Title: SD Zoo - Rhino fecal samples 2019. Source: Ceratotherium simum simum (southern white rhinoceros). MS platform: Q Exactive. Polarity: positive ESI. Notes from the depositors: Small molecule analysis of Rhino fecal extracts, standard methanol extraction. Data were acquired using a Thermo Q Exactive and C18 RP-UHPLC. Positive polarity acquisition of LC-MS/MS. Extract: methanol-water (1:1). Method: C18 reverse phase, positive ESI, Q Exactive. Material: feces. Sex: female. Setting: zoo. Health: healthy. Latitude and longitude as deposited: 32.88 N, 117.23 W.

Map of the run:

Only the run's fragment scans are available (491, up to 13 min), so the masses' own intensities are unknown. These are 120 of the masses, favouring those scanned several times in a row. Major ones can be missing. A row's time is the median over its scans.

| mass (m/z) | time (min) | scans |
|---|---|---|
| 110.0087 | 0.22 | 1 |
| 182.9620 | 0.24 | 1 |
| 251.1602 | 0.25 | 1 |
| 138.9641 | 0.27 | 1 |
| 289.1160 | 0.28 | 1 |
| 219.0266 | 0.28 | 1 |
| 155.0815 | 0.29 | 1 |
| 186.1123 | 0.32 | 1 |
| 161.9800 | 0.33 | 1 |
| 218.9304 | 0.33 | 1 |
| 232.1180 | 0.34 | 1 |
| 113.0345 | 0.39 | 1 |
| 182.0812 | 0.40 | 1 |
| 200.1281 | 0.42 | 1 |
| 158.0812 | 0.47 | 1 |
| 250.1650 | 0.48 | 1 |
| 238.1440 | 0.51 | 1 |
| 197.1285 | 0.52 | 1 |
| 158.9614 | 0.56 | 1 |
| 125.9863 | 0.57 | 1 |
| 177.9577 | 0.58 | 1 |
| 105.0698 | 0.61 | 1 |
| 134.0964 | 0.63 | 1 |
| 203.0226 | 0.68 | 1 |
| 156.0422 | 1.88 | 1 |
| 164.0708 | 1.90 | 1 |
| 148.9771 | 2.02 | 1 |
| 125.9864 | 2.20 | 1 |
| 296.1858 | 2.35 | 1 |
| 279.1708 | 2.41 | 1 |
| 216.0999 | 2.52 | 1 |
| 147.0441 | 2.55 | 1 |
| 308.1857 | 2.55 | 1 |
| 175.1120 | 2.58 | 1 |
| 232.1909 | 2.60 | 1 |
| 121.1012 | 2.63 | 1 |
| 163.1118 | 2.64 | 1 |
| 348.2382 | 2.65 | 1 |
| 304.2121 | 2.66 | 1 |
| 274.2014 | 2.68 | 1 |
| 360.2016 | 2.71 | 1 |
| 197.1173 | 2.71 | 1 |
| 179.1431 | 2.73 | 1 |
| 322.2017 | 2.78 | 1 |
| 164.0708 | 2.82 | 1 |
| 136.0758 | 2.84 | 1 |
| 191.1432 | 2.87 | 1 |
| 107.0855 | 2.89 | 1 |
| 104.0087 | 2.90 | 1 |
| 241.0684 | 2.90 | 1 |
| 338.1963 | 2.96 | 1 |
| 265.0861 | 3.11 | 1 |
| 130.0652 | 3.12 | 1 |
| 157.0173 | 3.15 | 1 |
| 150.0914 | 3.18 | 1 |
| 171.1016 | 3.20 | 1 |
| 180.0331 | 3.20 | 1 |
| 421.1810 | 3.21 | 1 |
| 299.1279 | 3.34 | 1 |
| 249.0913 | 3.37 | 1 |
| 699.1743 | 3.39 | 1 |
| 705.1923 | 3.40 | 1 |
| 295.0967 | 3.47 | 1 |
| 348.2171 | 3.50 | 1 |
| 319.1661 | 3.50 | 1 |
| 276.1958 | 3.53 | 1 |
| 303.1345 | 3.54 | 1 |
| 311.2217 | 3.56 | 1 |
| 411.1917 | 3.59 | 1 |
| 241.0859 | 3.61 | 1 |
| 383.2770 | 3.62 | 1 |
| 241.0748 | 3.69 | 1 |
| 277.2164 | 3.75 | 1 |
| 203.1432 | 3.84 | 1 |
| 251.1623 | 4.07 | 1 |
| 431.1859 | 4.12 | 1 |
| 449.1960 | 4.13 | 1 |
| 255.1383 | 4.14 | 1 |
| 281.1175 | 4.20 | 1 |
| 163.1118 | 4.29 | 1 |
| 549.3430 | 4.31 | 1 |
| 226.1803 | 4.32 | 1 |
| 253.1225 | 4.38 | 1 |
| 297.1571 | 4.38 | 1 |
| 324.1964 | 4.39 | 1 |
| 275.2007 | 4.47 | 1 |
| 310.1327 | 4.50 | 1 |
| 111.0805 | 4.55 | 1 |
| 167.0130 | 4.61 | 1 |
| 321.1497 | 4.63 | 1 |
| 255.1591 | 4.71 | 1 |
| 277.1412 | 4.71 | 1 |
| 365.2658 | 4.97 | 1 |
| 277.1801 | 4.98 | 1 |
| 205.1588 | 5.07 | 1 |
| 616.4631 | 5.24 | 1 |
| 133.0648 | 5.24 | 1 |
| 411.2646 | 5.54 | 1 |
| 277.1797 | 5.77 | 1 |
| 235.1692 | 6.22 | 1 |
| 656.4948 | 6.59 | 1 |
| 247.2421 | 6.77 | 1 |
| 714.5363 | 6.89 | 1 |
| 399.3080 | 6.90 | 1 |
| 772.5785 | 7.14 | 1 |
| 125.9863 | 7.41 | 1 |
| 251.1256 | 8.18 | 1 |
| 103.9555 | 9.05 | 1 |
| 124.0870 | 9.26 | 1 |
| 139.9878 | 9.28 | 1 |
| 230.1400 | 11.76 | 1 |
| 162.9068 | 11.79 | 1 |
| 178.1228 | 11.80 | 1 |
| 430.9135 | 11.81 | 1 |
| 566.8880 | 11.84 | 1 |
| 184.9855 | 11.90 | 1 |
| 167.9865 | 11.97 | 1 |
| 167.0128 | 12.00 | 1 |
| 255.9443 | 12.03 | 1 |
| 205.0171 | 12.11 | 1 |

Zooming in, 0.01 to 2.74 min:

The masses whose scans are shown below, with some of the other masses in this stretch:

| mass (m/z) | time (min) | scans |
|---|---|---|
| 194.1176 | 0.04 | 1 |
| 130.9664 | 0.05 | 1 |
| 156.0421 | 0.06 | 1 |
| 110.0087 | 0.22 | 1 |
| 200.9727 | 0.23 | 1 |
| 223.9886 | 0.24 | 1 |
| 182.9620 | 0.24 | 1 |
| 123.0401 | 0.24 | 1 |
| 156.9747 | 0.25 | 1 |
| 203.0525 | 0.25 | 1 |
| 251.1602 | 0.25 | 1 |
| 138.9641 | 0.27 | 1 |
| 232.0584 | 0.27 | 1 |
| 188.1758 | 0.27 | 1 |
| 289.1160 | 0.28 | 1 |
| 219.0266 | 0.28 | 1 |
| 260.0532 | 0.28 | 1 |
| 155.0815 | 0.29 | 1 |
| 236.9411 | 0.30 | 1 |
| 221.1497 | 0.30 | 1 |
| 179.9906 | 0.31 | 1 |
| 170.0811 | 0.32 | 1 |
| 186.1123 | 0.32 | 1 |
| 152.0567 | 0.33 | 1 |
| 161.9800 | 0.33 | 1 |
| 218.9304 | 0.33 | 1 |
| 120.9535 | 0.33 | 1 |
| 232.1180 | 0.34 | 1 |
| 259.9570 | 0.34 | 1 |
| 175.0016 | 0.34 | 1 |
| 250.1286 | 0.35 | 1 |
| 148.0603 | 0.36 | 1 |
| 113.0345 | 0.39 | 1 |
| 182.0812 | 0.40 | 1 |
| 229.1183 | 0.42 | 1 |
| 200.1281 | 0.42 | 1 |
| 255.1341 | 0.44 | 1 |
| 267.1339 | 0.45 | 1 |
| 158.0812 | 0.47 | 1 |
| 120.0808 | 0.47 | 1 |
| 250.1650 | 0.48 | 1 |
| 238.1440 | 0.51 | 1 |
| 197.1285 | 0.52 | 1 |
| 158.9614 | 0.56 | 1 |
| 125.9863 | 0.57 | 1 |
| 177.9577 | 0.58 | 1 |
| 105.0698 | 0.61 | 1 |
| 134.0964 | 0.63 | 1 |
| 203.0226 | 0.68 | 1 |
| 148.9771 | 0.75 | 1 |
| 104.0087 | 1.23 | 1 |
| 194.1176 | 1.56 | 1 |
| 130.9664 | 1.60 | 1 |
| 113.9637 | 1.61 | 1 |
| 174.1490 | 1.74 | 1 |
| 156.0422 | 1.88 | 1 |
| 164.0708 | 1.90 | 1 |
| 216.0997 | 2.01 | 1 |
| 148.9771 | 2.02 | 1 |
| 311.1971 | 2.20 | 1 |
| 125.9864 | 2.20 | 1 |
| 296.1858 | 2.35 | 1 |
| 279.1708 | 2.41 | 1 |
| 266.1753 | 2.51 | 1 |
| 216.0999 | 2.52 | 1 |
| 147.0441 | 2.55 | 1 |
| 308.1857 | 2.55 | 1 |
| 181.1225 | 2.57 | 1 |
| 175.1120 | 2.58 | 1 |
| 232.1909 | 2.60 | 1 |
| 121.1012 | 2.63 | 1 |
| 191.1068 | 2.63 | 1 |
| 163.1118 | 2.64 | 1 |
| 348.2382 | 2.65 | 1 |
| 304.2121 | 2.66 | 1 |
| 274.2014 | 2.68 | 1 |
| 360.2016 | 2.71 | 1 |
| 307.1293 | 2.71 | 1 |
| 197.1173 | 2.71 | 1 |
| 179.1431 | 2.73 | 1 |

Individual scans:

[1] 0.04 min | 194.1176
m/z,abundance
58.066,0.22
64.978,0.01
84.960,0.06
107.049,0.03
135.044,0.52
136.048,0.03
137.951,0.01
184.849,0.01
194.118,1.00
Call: Tentatively (4-carboxyphenyl)methyl-trimethylazanium, C[N+](C)(C)Cc1ccc(C(=O)O)cc1 (C11H16NO2, [M]+). (p = 0.57).
Possible structures for C11H16NO2 [M]+ (probability): 57% (4-carboxyphenyl)methyl-trimethylazanium, C[N+](C)(C)Cc1ccc(C(=O)O)cc1 | 6% (3-carboxyphenyl)methyl-trimethylazanium, C[N+](C)(C)Cc1cccc(C(=O)O)c1 | 37% not listed
Peaks: 58.066 = C3H8N+ | 107.049 = C7H7O+ (C4H9NO lost) | 135.044 = C8H7O2+ (C3H9N lost) | 194.118 = C11H16NO2+ precursor

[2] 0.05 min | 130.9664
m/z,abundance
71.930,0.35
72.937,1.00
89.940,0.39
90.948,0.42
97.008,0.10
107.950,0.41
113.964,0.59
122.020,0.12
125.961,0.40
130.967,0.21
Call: Likely inorganic or metal-containing ion. (p = 0.80)

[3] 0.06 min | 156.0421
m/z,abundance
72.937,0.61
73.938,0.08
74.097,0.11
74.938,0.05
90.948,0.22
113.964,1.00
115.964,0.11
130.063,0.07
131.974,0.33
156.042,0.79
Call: Likely inorganic or metal-containing ion. A better scan would help confirm this. (p = 0.78)

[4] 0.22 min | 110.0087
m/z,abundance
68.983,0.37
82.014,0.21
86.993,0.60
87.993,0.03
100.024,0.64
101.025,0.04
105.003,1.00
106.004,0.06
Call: Likely magnesium adduct ion: MgC3H4NO2+. (p = 0.96)

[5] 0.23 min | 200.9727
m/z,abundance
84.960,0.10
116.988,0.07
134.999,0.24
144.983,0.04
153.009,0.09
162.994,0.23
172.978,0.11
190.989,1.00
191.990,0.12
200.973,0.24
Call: Likely calcium adduct ion: CaC8H3NO3+. (p = 0.93)

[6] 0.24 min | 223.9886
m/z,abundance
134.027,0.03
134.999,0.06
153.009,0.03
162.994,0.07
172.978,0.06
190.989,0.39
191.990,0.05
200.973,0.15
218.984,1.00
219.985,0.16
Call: Likely metal adduct ion. (p = 0.58)

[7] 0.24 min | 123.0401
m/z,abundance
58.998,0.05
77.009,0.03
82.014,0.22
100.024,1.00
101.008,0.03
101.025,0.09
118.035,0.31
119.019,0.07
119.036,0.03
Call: Likely magnesium adduct ion: MgC4H7N2O+. (p = 0.89)

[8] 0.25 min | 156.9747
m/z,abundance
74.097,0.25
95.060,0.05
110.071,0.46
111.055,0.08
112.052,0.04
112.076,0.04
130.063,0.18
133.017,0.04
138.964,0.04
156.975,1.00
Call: No formula scored well. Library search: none.

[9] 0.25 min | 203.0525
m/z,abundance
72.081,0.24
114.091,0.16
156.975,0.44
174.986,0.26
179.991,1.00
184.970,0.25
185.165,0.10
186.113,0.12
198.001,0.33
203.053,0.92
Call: The ion is C6H12NaO6+. A better scan would help confirm this. Much of the strong signal is not assigned to this ion.

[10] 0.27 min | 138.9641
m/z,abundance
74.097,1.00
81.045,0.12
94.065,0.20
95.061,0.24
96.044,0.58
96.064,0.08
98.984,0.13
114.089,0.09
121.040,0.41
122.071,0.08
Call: No formula scored well. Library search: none.

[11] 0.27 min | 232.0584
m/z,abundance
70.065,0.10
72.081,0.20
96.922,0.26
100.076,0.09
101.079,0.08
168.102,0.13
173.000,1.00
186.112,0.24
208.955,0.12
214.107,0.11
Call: Tentative composition C7H15KNO5+. Another ion of the same compound would help confirm this. Much of the strong signal is not assigned to this ion.

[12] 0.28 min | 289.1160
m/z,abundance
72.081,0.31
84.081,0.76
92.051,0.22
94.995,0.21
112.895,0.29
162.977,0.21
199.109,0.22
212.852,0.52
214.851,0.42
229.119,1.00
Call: The ion is C10H22KN2O5+. Another ion of the same compound would help confirm this.

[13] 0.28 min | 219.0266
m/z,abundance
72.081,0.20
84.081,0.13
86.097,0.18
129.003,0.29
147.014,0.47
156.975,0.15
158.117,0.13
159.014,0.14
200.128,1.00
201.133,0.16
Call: No formula scored well. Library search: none.

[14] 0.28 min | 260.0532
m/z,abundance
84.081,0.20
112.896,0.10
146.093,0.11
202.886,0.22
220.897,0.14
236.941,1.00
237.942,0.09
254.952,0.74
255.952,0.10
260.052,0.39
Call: Tentative composition C8H15KNO6+. Another ion of the same compound would help confirm this. Much of the strong signal is not assigned to this ion.

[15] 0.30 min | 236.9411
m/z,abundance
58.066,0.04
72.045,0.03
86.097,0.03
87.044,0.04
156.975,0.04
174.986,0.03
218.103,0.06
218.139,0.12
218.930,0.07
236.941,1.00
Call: Likely inorganic or metal-containing ion. A better scan would help confirm this. (p = 0.78)

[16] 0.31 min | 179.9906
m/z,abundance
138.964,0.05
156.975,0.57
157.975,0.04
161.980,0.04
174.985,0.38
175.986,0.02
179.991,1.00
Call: Likely inorganic or metal-containing ion. (p = 0.80)

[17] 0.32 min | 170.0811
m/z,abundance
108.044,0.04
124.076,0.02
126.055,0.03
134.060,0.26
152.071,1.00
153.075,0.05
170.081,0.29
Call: [M+H]+ of C8H11NO3, probably pyridoxine, Cc1ncc(CO)c(CO)c1O. (p = 0.80). Likely class: Pyridines and derivatives.
Possible structures for C8H11NO3 [M+H]+ (probability): 80% pyridoxine, Cc1ncc(CO)c(CO)c1O | 20% not listed
Peaks: 134.060 = C8H8NO+ (2 H2O lost) | 152.071 = C8H10NO2+ (H2O lost) | 170.081 = C8H12NO3+ precursor

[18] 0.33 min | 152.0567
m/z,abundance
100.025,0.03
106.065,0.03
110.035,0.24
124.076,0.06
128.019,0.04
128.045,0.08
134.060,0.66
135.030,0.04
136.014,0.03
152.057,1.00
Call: The ion is C5H6N5O+.

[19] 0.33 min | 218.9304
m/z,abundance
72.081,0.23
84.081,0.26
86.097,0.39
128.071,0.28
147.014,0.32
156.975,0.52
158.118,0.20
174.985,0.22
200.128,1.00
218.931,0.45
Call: No formula scored well. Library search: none.

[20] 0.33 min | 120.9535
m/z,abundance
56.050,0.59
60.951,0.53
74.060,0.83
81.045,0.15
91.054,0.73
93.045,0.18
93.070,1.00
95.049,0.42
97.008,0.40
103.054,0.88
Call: No formula scored well. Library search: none.

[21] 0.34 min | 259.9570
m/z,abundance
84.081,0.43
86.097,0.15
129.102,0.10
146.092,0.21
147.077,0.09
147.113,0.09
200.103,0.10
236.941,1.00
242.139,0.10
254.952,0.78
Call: No formula scored well. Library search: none.

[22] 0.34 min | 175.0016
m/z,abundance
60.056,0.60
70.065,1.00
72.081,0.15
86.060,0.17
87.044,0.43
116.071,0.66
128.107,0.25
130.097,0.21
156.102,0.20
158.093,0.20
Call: No formula scored well. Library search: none.

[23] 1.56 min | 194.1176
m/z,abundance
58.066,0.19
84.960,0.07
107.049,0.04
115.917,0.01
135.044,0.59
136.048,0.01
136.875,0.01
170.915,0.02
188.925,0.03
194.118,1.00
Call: Tentatively (4-carboxyphenyl)methyl-trimethylazanium, C[N+](C)(C)Cc1ccc(C(=O)O)cc1 (C11H16NO2, [M]+). (p = 0.57).
Possible structures for C11H16NO2 [M]+ (probability): 57% (4-carboxyphenyl)methyl-trimethylazanium, C[N+](C)(C)Cc1ccc(C(=O)O)cc1 | 6% (3-carboxyphenyl)methyl-trimethylazanium, C[N+](C)(C)Cc1cccc(C(=O)O)c1 | 37% not listed
Peaks: 58.066 = C3H8N+ | 107.049 = C7H7O+ (C4H9NO lost) | 135.044 = C8H7O2+ (C3H9N lost) | 194.118 = C11H16NO2+ precursor

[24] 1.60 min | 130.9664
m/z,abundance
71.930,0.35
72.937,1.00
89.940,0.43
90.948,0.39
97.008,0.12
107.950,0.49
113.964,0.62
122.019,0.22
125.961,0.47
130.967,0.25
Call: Likely inorganic or metal-containing ion. (p = 0.80)

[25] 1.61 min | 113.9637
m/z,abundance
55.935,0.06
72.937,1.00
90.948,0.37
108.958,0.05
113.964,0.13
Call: Likely inorganic or metal-containing ion. (p = 0.80)

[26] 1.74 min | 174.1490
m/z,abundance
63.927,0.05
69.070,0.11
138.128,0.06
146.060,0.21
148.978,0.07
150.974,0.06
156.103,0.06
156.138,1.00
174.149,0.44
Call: Tentatively 9-aminononanoic acid, NCCCCCCCCC(=O)O (C9H19NO2, [M+H]+). (p = 0.63).
Possible structures for C9H19NO2 [M+H]+ (probability): 63% 9-aminononanoic acid, NCCCCCCCCC(=O)O | 37% not listed
Peaks: 69.070 = C5H9+ | 138.128 = C9H16N+ (2 H2O lost) | 156.138 = C9H18NO+ (H2O lost) | 174.149 = C9H20NO2+ precursor

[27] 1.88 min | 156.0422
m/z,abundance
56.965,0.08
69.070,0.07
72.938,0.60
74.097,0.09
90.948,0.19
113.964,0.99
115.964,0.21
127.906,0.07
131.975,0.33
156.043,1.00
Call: No formula scored well. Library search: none.

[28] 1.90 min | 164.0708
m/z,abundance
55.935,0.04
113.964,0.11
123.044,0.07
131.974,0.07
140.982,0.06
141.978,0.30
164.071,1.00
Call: Tentative composition C9H10NO2+. A better scan would help confirm this.

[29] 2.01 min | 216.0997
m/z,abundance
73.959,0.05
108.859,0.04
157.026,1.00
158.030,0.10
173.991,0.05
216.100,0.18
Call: C11H15NNaO2+; most likely C11H15NO2 as [M+Na]+. No structure assigned. (p = 0.77).
Peaks: 157.026 = C8H6NaO2+ (C3H9N lost) | 216.100 = C11H15NNaO2+ precursor

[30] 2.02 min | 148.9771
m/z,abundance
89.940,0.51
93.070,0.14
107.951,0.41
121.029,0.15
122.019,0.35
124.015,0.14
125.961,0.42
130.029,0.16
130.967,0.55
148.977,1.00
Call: Likely iron adduct ion: FeC2H7NO3+. (p = 0.97)

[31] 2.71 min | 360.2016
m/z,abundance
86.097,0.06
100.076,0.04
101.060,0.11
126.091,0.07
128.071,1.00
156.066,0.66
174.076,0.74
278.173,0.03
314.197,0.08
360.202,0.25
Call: C17H30NO7+; most likely C17H29NO7 as [M+H]+. No structure assigned. (p = 0.90). Likely class: Carboxylic acids and derivatives.
Peaks: 86.097 = C5H12N+ | 100.076 = C5H10NO+ | 101.060 = C5H9O2+ | 126.091 = C7H12NO+ | 128.071 = C6H10NO2+ | 156.066 = C7H10NO3+ | 174.076 = C7H12NO4+ | 314.197 = C16H28NO5+ (CH2O2 lost) | 360.202 = C17H30NO7+ precursor

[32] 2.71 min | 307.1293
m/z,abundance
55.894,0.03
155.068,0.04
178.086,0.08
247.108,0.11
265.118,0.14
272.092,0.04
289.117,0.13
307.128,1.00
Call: The ion is C15H19N2O5+. (p = 0.96).
Peaks: 178.086 = C10H12NO2+ | 247.108 = C13H15N2O3+ (C2H4O2 lost) | 265.118 = C13H17N2O4+ (C2H2O lost) | 272.092 = C15H14NO4+ (H2O + NH3 lost) | 307.128 = C15H19N2O5+ precursor

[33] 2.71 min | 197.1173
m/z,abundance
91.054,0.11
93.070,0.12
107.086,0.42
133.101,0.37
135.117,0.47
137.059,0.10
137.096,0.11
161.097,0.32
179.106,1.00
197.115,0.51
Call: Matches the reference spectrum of Loliolide. Formula C11H16O3, ion [M+H]+, structure CC1(C)CC(O)CC2(C)OC(=O)C=C12. A positional isomer or stereoisomer could give the same spectrum. Class: Benzofurans.
Peaks: 91.054 = C7H7+ | 93.070 = C7H9+ | 107.086 = C8H11+ (C3H6O3 lost) | 133.101 = C10H13+ (CH2O2 + H2O lost) | 135.117 = C10H15+ (CH2O3 lost) | 137.059 = C8H9O2+ (C3H8O lost) | 137.096 = C9H13O+ (C2H4O2 lost) | 161.097 = C11H13O+ (2 H2O lost) | 179.106 = C11H15O2+ (H2O lost)

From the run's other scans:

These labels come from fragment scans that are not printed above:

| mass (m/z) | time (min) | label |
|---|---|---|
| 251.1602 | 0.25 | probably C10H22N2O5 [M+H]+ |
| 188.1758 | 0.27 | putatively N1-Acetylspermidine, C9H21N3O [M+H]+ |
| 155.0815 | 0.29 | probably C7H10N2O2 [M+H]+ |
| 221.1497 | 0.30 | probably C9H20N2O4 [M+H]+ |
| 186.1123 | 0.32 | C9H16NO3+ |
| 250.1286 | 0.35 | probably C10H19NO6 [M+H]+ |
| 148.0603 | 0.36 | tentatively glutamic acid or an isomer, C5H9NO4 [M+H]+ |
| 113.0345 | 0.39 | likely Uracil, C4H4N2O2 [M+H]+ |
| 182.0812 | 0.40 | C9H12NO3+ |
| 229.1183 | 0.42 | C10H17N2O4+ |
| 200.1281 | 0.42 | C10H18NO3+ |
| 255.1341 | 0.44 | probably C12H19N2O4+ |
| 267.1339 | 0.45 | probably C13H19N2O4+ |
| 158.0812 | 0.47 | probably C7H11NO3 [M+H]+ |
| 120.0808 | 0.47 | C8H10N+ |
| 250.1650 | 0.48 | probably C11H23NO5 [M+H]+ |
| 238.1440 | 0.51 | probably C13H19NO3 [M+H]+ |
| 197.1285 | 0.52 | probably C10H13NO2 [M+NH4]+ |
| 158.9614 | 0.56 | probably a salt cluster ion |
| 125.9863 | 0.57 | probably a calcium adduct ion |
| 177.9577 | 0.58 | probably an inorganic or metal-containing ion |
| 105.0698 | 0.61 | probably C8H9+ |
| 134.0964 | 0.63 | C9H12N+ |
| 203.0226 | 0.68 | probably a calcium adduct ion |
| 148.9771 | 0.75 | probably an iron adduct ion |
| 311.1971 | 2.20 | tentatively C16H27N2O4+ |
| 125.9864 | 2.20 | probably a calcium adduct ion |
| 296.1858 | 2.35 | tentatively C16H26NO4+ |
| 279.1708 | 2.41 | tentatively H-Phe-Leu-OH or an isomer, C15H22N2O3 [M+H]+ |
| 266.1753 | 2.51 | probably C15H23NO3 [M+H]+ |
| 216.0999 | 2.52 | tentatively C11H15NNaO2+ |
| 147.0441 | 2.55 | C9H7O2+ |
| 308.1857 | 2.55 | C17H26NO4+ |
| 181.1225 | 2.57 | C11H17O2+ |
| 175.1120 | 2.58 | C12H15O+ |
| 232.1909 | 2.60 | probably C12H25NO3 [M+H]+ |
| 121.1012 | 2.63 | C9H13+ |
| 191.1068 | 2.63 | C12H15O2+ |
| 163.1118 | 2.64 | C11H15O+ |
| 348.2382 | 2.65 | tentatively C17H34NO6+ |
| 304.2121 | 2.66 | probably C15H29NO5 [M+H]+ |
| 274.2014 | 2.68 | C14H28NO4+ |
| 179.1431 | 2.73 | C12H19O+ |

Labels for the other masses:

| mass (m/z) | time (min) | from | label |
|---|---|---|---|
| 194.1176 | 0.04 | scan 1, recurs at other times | tentatively (4-carboxyphenyl)methyl-trimethylazanium, C11H16NO2 [M]+, usually a lab contaminant (perhaps background, or a peak's tail) |
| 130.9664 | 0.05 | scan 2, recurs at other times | probably an inorganic or metal-containing ion (perhaps background, or a peak's tail) |
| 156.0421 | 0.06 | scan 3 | probably an inorganic or metal-containing ion |
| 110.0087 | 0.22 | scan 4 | probably a magnesium adduct ion |
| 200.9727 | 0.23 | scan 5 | probably a calcium adduct ion |
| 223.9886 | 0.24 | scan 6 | probably a metal adduct ion |
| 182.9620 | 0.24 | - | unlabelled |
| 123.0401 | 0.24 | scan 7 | probably a magnesium adduct ion |
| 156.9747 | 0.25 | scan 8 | unlabelled |
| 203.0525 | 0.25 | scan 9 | probably C6H12NaO6+ (the spectrum may be mixed) |
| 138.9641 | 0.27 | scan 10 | unlabelled |
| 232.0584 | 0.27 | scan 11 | tentatively C7H15KNO5+ (the spectrum may be mixed) |
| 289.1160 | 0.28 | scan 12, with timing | probably [M+K]+ of the molecule that gives 251.1602 (C10H22N2O5) |
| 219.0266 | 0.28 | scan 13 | unlabelled |
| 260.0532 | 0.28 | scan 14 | tentatively C8H15KNO6+ (the spectrum may be mixed) |
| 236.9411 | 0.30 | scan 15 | probably an inorganic or metal-containing ion |
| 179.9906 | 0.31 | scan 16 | probably an inorganic or metal-containing ion |
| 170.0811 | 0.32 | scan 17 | likely pyridoxine, C8H11NO3 [M+H]+ |
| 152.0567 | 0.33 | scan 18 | probably C5H6N5O+ |
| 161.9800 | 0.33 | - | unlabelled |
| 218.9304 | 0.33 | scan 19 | unlabelled |
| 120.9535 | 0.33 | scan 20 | unlabelled |
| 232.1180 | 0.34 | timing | probably [M+H-H2O]+ of the molecule that gives 250.1286 (C10H19NO6) |
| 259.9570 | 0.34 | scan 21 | unlabelled |
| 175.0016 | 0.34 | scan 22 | unlabelled |
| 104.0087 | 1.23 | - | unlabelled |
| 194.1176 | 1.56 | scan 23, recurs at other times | tentatively (4-carboxyphenyl)methyl-trimethylazanium, C11H16NO2 [M]+, usually a lab contaminant (perhaps background, or a peak's tail) |
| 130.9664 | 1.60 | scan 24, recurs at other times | probably an inorganic or metal-containing ion (perhaps background, or a peak's tail) |
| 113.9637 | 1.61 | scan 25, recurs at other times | probably an inorganic or metal-containing ion (perhaps background, or a peak's tail) |
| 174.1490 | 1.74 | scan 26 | tentatively 9-aminononanoic acid, C9H19NO2 [M+H]+ |
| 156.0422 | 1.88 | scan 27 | unlabelled |
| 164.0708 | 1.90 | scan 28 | tentatively C9H10NO2+ |
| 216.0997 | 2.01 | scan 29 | probably C11H15NO2 [M+Na]+ |
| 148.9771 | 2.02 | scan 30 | probably an iron adduct ion |
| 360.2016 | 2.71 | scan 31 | probably C17H29NO7 [M+H]+ |
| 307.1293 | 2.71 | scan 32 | C15H19N2O5+ |
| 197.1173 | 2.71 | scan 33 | putatively Loliolide, C11H16O3 [M+H]+ |

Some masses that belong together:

- At 0.25 min, 2 masses probably come from one molecule, C10H22N2O5: 251.1602 [M+H]+ and 289.1160 [M+K]+.
- At 0.35 min, 2 masses probably come from one molecule, C10H19NO6: 250.1286 [M+H]+ and 232.1180 [M+H-H2O]+.